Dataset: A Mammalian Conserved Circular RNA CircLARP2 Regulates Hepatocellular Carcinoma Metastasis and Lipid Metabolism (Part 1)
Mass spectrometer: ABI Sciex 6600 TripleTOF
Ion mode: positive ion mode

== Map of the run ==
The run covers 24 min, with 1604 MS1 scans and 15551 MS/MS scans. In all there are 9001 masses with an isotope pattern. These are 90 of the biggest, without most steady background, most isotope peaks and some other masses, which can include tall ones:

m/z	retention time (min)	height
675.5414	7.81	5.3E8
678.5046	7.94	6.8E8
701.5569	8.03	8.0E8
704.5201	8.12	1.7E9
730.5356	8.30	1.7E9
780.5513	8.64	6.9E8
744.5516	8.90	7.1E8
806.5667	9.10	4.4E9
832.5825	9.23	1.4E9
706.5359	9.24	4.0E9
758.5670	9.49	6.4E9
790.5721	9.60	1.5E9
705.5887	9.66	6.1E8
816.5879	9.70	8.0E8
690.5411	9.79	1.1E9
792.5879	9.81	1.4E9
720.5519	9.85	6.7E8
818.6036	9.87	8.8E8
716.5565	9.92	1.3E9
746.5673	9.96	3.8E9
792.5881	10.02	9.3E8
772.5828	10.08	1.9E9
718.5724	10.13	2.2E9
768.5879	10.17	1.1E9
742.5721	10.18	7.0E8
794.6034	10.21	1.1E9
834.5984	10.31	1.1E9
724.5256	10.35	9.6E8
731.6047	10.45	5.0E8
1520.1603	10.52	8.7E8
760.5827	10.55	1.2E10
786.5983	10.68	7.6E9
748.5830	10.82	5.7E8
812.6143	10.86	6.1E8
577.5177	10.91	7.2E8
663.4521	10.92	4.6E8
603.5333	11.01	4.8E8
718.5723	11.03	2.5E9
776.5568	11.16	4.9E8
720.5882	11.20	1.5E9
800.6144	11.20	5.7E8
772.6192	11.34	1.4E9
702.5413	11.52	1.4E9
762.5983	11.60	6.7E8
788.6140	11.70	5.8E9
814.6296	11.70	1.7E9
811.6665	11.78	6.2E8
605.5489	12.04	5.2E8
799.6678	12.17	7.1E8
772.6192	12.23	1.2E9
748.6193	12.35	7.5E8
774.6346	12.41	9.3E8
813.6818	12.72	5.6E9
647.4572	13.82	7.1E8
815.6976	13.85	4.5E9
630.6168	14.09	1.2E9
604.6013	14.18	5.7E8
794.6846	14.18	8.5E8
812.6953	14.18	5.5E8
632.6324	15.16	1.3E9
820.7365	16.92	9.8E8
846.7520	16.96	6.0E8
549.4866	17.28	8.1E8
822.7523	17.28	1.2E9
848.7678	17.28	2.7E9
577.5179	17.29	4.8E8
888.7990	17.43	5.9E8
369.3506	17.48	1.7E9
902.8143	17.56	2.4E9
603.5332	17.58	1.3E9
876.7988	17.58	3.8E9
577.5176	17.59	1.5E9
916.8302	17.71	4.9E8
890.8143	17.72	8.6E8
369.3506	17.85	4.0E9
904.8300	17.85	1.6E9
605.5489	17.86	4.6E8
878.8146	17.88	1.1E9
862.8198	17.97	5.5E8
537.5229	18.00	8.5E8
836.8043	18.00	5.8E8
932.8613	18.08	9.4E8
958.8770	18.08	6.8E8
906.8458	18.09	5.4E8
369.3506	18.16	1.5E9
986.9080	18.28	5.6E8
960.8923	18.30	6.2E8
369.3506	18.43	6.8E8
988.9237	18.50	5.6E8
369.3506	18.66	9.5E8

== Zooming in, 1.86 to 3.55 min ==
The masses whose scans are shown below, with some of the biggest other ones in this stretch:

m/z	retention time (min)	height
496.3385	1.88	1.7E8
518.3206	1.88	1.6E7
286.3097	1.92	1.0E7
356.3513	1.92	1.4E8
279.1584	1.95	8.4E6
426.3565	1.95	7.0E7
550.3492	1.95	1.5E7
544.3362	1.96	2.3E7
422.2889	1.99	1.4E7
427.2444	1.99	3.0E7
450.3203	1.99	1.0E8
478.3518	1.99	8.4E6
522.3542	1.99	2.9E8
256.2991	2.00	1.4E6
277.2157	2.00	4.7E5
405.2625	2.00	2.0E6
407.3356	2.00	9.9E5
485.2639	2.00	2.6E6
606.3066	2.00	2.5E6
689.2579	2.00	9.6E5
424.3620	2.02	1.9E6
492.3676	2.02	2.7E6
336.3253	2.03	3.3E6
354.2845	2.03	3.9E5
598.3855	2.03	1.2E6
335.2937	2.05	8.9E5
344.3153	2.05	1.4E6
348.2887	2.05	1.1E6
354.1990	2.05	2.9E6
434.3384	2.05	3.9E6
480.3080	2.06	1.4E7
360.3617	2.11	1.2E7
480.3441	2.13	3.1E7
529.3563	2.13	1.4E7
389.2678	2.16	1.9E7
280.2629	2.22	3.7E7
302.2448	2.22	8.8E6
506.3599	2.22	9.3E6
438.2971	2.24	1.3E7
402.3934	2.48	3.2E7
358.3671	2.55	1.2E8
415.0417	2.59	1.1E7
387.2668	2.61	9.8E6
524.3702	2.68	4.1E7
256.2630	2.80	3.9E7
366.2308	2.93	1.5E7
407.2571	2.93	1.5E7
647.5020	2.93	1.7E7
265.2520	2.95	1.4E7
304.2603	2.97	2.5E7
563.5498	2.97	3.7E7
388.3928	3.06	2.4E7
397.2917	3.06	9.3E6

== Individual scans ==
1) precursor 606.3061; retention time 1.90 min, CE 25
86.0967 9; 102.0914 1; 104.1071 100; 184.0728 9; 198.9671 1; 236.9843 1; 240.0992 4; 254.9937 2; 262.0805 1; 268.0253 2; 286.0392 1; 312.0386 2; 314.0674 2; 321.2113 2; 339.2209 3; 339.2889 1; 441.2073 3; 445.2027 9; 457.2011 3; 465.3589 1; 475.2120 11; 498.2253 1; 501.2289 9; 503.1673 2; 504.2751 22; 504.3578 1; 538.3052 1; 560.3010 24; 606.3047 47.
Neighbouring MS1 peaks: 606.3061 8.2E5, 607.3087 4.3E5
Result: Candidate ion formulas, none certain: C30H49NNaO8S+ 0.25. Low-mass fragments fit 104.1071 C5H14NO+, 86.0967 C5H12N+. Possible markers: 104.1071 (choline).

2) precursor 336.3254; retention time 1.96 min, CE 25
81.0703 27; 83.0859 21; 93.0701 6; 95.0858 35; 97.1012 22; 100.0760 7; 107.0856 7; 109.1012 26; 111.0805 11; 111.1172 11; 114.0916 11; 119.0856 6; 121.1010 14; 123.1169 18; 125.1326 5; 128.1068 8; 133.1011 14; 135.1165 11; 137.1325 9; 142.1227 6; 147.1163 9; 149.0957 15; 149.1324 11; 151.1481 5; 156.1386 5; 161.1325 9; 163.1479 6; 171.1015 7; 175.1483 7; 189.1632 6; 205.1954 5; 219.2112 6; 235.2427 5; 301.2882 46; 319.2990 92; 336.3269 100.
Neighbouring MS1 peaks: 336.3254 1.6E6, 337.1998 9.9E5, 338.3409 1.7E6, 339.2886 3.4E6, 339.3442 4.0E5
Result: The ion is C22H42NO+.
Annotated peaks: 81.0703 = C6H9+ | 83.0859 = C6H11+ | 93.0701 = C7H9+ | 95.0858 = C7H11+ | 97.1012 = C7H13+ | 100.0760 = C5H10NO+ | 107.0856 = C8H11+ | 109.1012 = C8H13+ | 111.0805 = C7H11O+ | 111.1172 = C8H15+ | 114.0916 = C6H12NO+ | 119.0856 = C9H11+ | 121.1010 = C9H13+ | 123.1169 = C9H15+ | 125.1326 = C9H17+ | 128.1068 = C7H14NO+ | 133.1011 = C10H13+ | 135.1165 = C10H15+ | 137.1325 = C10H17+ | 142.1227 = C8H16NO+ | 147.1163 = C11H15+ | 149.0957 = C10H13O+ | 149.1324 = C11H17+ | 151.1481 = C11H19+ | 156.1386 = C9H18NO+ | 161.1325 = C12H17+ | 163.1479 = C12H19+ | 175.1483 = C13H19+ | 205.1954 = C15H25+ | 219.2112 = C16H27+ | 235.2427 = C17H31+ | 301.2882 = C22H37+ (loss of H2O + NH3) | 319.2990 = C22H39O+ (loss of NH3) | 336.3269 = precursor

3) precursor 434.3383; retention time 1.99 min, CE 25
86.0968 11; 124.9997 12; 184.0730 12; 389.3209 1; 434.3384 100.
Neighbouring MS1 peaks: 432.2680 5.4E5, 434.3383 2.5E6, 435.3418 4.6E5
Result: C23H49NO4P+; most likely C23H48NO4P as [M+H]+. No structure assigned. Class: Organonitrogen compounds.
Annotated peaks: 86.0968 = C5H12N+ | 124.9997 = C2H6O4P+ | 184.0730 = C5H15NO4P+ | 434.3384 = precursor

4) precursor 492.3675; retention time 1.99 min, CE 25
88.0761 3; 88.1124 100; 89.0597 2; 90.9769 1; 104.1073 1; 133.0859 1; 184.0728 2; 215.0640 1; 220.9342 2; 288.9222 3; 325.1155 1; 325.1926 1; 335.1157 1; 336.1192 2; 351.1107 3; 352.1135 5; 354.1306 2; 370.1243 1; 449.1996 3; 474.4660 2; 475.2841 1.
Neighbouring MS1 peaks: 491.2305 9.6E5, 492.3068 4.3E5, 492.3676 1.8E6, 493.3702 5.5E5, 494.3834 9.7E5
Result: Candidate ion formulas, none certain: C29H50NO5+ 0.81. If right, neutral C29H49NO5, [M+H]+. Low-mass fragments fit 88.1124 C5H14N+.

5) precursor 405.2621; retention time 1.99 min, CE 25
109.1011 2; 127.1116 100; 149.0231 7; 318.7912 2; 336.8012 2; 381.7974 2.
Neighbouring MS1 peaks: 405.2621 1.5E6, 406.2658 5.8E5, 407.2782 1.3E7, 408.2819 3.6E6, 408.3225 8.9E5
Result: Tentative composition C24H37O5+.
Annotated peaks: 127.1116 = C8H15O+ | 149.0231 = C8H5O3+

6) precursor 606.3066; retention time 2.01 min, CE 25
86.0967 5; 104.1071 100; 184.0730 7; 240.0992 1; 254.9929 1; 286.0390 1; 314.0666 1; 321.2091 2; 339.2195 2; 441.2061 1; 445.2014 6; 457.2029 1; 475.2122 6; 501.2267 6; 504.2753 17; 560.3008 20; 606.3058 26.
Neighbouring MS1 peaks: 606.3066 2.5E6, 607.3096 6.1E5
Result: Candidate ion formulas, none certain: C35H44NO8+ 0.25. Low-mass fragments fit 104.1071 C5H14NO+. Possible markers: 104.1071 (choline).

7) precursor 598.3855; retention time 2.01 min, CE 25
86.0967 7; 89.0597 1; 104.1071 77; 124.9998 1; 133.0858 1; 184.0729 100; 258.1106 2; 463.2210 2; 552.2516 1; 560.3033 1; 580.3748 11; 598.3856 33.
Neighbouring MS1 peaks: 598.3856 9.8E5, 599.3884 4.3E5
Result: [M+H]+ of LPC 24:5, C32H56NO7P (rule-based lipid annotation).
Annotated peaks: 86.0967 = C5H12N+ | 104.1071 = C5H14NO+ | 184.0729 = C5H15NO4P+ | 580.3748 = C32H55NO6P+ (loss of H2O) | 598.3856 = precursor

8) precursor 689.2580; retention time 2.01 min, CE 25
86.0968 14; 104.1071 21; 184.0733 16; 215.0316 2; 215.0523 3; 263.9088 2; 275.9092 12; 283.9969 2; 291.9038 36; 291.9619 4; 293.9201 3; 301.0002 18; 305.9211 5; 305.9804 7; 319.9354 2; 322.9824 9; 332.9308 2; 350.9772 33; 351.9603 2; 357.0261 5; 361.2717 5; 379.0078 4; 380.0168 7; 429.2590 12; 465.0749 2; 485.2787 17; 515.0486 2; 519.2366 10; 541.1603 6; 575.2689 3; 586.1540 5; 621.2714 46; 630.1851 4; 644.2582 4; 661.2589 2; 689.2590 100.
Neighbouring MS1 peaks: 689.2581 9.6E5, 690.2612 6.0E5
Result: Low-mass fragments fit 104.1071 C5H14NO+, 86.0968 C5H12N+. Possible markers: 104.1071 (choline).

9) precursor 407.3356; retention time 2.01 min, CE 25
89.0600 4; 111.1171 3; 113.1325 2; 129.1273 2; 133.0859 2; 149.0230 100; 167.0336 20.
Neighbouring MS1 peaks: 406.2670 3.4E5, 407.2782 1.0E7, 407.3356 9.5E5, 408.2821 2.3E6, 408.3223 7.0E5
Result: The ion is C22H47O6+. Another ion of the same compound would help confirm this. The spectrum may be mixed.

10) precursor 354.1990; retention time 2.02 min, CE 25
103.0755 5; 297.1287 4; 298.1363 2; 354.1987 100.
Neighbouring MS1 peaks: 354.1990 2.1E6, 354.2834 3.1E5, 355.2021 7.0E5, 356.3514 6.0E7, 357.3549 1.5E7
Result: Tentative composition C21H28N3S+.

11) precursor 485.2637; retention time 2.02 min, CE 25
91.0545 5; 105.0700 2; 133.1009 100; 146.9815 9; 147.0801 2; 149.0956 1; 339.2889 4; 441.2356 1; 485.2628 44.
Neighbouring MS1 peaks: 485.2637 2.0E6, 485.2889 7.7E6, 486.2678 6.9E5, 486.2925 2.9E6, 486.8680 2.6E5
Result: Candidate ion formulas, none certain: C23H43NaO7P+ 0.17. Low-mass fragments fit 133.1009 C10H13+. The spectrum may be mixed.

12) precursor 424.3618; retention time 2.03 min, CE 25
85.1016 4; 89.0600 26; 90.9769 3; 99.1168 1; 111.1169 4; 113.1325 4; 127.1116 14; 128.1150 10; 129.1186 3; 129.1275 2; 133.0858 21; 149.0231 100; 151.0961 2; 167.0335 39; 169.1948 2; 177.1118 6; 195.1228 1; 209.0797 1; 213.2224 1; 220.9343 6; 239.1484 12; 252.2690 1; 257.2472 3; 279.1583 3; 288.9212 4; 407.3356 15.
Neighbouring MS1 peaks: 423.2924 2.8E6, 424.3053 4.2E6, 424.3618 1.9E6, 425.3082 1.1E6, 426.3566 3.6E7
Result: The ion is C22H50NO6+. The spectrum may be mixed.

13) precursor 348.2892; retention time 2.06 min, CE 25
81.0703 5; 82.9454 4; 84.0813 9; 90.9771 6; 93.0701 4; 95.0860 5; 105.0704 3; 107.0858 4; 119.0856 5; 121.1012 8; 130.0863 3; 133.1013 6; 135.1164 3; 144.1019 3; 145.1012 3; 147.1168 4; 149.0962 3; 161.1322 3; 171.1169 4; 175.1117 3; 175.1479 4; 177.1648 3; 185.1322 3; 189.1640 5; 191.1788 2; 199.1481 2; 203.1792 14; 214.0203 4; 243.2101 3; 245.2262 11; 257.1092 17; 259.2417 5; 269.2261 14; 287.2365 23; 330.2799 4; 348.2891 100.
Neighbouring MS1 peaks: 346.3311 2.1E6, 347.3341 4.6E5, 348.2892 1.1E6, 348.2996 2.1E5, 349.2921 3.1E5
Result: The ion is C22H38NO2+.
Annotated peaks: 81.0703 = C6H9+ | 84.0813 = C5H10N+ | 93.0701 = C7H9+ | 95.0860 = C7H11+ | 105.0704 = C8H9+ | 107.0858 = C8H11+ | 119.0856 = C9H11+ | 121.1012 = C9H13+ | 130.0863 = C6H12NO2+ | 133.1013 = C10H13+ | 135.1164 = C10H15+ | 144.1019 = C7H14NO2+ | 145.1012 = C11H13+ | 147.1168 = C11H15+ | 149.0962 = C10H13O+ | 161.1322 = C12H17+ | 171.1169 = C13H15+ | 175.1117 = C12H15O+ | 175.1479 = C13H19+ | 177.1648 = C13H21+ | 185.1322 = C14H17+ | 189.1640 = C14H21+ | 191.1788 = C14H23+ | 203.1792 = C15H23+ | 243.2101 = C18H27+ | 245.2262 = C18H29+ | 259.2417 = C19H31+ (loss of C3H7NO2) | 269.2261 = C20H29+ | 287.2365 = C20H31O+ (loss of C2H7NO) | 330.2799 = C22H36NO+ (loss of H2O) | 348.2891 = precursor

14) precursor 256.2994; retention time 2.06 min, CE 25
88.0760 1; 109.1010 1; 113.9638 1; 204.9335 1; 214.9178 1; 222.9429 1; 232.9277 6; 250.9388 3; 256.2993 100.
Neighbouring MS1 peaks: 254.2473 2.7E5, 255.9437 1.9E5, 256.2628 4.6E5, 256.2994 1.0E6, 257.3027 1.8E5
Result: Tentative composition C17H38N+. This spectrum alone may not be enough to confirm it.

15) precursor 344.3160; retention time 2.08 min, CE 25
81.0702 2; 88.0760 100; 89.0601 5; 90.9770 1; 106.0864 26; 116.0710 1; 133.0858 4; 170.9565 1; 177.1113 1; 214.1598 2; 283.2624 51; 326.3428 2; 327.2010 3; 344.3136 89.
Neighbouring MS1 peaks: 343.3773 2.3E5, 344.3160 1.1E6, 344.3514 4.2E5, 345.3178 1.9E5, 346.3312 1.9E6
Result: C20H42NO3+; most likely C20H41NO3 as [M+H]+. No structure assigned. Class: Fatty Acyls.
Annotated peaks: 88.0760 = C4H10NO+ | 106.0864 = C4H12NO2+ | 283.2624 = C18H35O2+ (loss of C2H7NO) | 344.3136 = precursor
Ranked candidates for C20H41NO3 [M+H]+: N,N-bis(2-hydroxyethyl)hexadecanamide, CCCCCCCCCCCCCCCC(=O)N(CCO)CCO, p=22% | 2-(2-hydroxyethylamino)ethyl hexadecanoate, CCCCCCCCCCCCCCCC(=O)OCCNCCO (in silico), p=4% | none of these, p=74%

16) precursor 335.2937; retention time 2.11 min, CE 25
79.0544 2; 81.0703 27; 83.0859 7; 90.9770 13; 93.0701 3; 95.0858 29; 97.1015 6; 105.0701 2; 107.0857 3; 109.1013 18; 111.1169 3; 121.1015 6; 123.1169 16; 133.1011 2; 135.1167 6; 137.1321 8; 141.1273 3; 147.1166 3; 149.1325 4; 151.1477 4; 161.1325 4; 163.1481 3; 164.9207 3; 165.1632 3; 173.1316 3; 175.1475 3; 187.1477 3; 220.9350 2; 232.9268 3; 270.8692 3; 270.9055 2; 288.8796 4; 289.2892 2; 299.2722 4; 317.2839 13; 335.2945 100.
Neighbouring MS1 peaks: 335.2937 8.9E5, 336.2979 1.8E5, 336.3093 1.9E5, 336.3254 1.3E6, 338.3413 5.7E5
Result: The ion is C22H39O2+.
Annotated peaks: 79.0544 = C6H7+ | 81.0703 = C6H9+ | 83.0859 = C6H11+ | 93.0701 = C7H9+ | 95.0858 = C7H11+ | 97.1015 = C7H13+ | 105.0701 = C8H9+ | 107.0857 = C8H11+ | 109.1013 = C8H13+ | 111.1169 = C8H15+ | 121.1015 = C9H13+ | 123.1169 = C9H15+ | 133.1011 = C10H13+ | 135.1167 = C10H15+ | 137.1321 = C10H17+ | 141.1273 = C9H17O+ | 147.1166 = C11H15+ | 149.1325 = C11H17+ | 151.1477 = C11H19+ | 161.1325 = C12H17+ | 163.1481 = C12H19+ | 165.1632 = C12H21+ | 173.1316 = C13H17+ | 175.1475 = C13H19+ | 289.2892 = C21H37+ (loss of CH2O2) | 317.2839 = C22H37O+ (loss of H2O) | 335.2945 = precursor

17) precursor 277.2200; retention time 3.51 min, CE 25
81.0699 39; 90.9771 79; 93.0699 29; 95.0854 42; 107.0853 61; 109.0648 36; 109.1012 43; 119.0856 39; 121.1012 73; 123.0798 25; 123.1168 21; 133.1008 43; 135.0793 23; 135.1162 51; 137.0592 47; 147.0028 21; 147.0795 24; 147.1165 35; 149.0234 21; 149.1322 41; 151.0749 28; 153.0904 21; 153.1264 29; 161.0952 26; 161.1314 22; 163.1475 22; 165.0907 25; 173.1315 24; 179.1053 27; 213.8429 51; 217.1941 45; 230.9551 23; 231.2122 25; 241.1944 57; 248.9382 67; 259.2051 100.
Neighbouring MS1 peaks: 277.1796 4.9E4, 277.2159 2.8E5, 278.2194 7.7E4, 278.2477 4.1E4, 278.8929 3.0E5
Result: Not annotated.

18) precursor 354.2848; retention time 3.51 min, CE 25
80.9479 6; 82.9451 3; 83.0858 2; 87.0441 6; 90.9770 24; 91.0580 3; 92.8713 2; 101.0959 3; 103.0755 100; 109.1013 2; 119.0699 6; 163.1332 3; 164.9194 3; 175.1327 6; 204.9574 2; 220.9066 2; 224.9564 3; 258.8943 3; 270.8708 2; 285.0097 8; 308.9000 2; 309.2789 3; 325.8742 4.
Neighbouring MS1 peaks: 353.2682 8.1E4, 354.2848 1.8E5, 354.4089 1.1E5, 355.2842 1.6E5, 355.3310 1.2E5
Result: Tentative composition C17H40NO6+.
Annotated peaks: 87.0441 = C4H7O2+ | 103.0755 = C5H11O2+ | 119.0699 = C5H11O3+ | 175.1327 = C9H19O3+
Ranked candidates for C17H36O6 [M+NH4]+: CCCCOCCOCCOCOCCOCCOCCCC, p=34% | none of these, p=66%

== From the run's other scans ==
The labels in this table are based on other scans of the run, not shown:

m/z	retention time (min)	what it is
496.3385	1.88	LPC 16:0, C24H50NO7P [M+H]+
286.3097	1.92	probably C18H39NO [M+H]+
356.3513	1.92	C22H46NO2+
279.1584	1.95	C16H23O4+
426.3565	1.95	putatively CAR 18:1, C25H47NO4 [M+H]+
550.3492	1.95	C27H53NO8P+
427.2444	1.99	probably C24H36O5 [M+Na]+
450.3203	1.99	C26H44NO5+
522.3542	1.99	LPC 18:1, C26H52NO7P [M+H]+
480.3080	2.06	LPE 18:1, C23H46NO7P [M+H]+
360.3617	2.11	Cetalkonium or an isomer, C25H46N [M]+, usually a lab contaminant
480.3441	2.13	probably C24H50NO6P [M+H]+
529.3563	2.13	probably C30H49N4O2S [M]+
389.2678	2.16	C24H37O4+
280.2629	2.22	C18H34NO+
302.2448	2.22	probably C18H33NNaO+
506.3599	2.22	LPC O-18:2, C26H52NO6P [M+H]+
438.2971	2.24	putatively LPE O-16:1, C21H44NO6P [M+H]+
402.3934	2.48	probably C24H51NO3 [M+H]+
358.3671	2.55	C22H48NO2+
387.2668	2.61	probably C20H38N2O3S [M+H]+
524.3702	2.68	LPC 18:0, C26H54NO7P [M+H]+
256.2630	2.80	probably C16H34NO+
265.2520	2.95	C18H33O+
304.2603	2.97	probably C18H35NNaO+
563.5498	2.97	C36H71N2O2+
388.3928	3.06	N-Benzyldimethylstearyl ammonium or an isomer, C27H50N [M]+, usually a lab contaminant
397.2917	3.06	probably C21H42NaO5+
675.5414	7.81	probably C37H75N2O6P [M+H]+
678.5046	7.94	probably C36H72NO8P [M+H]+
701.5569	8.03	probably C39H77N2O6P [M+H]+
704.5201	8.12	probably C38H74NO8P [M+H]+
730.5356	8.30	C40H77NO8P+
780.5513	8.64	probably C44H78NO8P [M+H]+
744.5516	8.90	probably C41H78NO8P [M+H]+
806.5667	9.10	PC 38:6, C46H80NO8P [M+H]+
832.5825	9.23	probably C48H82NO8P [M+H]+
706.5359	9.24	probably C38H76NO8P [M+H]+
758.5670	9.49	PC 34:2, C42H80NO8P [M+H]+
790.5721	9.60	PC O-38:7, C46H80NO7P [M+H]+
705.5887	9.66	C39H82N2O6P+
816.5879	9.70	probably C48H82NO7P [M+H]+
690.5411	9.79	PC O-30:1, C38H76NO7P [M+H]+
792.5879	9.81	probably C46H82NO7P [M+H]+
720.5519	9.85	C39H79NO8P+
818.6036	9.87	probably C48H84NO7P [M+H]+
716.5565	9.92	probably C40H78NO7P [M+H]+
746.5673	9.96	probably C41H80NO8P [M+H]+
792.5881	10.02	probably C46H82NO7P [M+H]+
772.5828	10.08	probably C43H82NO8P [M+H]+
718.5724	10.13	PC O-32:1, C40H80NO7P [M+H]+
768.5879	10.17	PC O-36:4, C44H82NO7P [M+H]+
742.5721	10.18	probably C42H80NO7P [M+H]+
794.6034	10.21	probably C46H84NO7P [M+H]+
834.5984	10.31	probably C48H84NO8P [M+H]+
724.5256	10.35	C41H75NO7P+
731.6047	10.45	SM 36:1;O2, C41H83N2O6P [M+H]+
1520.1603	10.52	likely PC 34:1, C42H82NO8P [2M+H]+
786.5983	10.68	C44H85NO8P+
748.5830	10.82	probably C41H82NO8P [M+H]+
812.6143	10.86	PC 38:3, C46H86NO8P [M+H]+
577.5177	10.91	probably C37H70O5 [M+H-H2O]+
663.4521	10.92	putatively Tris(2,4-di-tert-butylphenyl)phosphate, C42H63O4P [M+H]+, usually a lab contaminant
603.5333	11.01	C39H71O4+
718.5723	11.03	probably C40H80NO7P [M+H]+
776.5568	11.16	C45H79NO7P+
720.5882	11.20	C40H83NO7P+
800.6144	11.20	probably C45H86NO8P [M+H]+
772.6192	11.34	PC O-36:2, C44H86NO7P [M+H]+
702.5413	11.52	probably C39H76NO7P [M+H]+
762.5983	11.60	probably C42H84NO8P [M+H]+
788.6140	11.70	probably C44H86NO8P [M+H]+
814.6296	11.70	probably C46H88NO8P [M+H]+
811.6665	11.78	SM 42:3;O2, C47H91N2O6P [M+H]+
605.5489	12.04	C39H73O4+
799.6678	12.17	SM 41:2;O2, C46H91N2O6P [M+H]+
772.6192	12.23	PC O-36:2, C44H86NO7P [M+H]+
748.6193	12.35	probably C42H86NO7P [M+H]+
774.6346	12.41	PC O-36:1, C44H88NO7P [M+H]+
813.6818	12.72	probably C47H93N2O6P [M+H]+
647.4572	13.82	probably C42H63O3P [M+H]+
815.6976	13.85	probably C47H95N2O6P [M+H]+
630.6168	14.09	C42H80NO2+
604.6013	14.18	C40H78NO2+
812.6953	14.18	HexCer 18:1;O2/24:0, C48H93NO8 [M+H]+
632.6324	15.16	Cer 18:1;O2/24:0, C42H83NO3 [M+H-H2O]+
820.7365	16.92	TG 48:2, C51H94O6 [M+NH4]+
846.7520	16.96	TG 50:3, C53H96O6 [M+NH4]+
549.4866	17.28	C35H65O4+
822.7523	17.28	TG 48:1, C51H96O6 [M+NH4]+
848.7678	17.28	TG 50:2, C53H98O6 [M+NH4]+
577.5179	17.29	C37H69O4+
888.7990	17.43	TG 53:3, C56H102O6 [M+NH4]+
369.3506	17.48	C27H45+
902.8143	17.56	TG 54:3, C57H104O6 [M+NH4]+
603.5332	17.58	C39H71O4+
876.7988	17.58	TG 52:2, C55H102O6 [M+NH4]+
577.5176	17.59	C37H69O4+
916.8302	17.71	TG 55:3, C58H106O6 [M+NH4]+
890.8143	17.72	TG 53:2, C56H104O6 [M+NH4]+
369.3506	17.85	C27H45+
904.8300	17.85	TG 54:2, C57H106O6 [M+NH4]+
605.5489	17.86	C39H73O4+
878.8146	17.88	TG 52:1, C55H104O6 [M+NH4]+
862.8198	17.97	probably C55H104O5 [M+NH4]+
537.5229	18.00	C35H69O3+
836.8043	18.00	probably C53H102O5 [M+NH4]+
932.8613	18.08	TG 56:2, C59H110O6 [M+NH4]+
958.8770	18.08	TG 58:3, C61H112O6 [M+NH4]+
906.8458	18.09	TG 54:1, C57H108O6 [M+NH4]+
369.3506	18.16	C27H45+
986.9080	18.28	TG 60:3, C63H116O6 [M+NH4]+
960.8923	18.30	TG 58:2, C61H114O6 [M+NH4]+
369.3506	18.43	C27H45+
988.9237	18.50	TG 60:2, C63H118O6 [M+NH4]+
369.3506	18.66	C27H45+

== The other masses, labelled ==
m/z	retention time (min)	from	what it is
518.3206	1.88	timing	probably [M+Na]+ of the molecule that gives 496.3385 (LPC 16:0)
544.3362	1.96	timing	probably [M+Na]+ of the molecule that gives 522.3542 (LPC 18:1)
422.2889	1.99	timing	probably [M+NH4]+ of the molecule that gives 427.2444 (C24H36O5)
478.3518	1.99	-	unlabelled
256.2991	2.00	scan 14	tentatively C17H38N+
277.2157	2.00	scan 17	unlabelled
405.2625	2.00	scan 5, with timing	probably [M+H]+ of the molecule that gives 427.2444 (C24H36O5)
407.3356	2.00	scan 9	probably C22H47O6+ (the spectrum may be mixed)
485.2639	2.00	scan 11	unlabelled
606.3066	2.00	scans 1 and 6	unlabelled
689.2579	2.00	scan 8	unlabelled
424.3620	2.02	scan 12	probably C22H50NO6+ (the spectrum may be mixed)
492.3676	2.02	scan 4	unlabelled
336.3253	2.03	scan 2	C22H42NO+
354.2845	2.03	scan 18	tentatively C17H40NO6+
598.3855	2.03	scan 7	LPC 24:5, C32H56NO7P [M+H]+
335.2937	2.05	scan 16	C22H39O2+
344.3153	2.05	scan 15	probably C20H41NO3 [M+H]+
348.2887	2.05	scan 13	C22H38NO2+
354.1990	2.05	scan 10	tentatively C21H28N3S+
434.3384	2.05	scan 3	probably C23H48NO4P [M+H]+
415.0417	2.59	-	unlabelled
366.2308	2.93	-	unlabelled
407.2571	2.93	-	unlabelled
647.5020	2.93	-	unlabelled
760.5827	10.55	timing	probably [M+H]+ of the molecule that gives 1520.1603 (likely PC 34:1)
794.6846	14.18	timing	probably [M+H-H2O]+ of the molecule that gives 812.6953 (HexCer 18:1;O2/24:0)

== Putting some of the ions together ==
- At 1.88 min, 2 masses probably come from one molecule, LPC 16:0 (C24H50NO7P): 496.3385 [M+H]+ and 518.3206 [M+Na]+.
- At 1.99 min, 2 masses probably come from one molecule, LPC 18:1 (C26H52NO7P): 522.3542 [M+H]+ and 544.3362 [M+Na]+.
- At 1.99 min, 3 masses probably come from one molecule, C24H36O5: 427.2444 [M+Na]+, 405.2625 [M+H]+ and 422.2889 [M+NH4]+.
- At 10.52 min, 2 masses probably come from one molecule, likely PC 34:1 (C42H82NO8P): 1520.1603 [2M+H]+ and 760.5827 [M+H]+.
- At 14.18 min, 2 masses probably come from one molecule, HexCer 18:1;O2/24:0 (C48H93NO8): 812.6953 [M+H]+ and 794.6846 [M+H-H2O]+.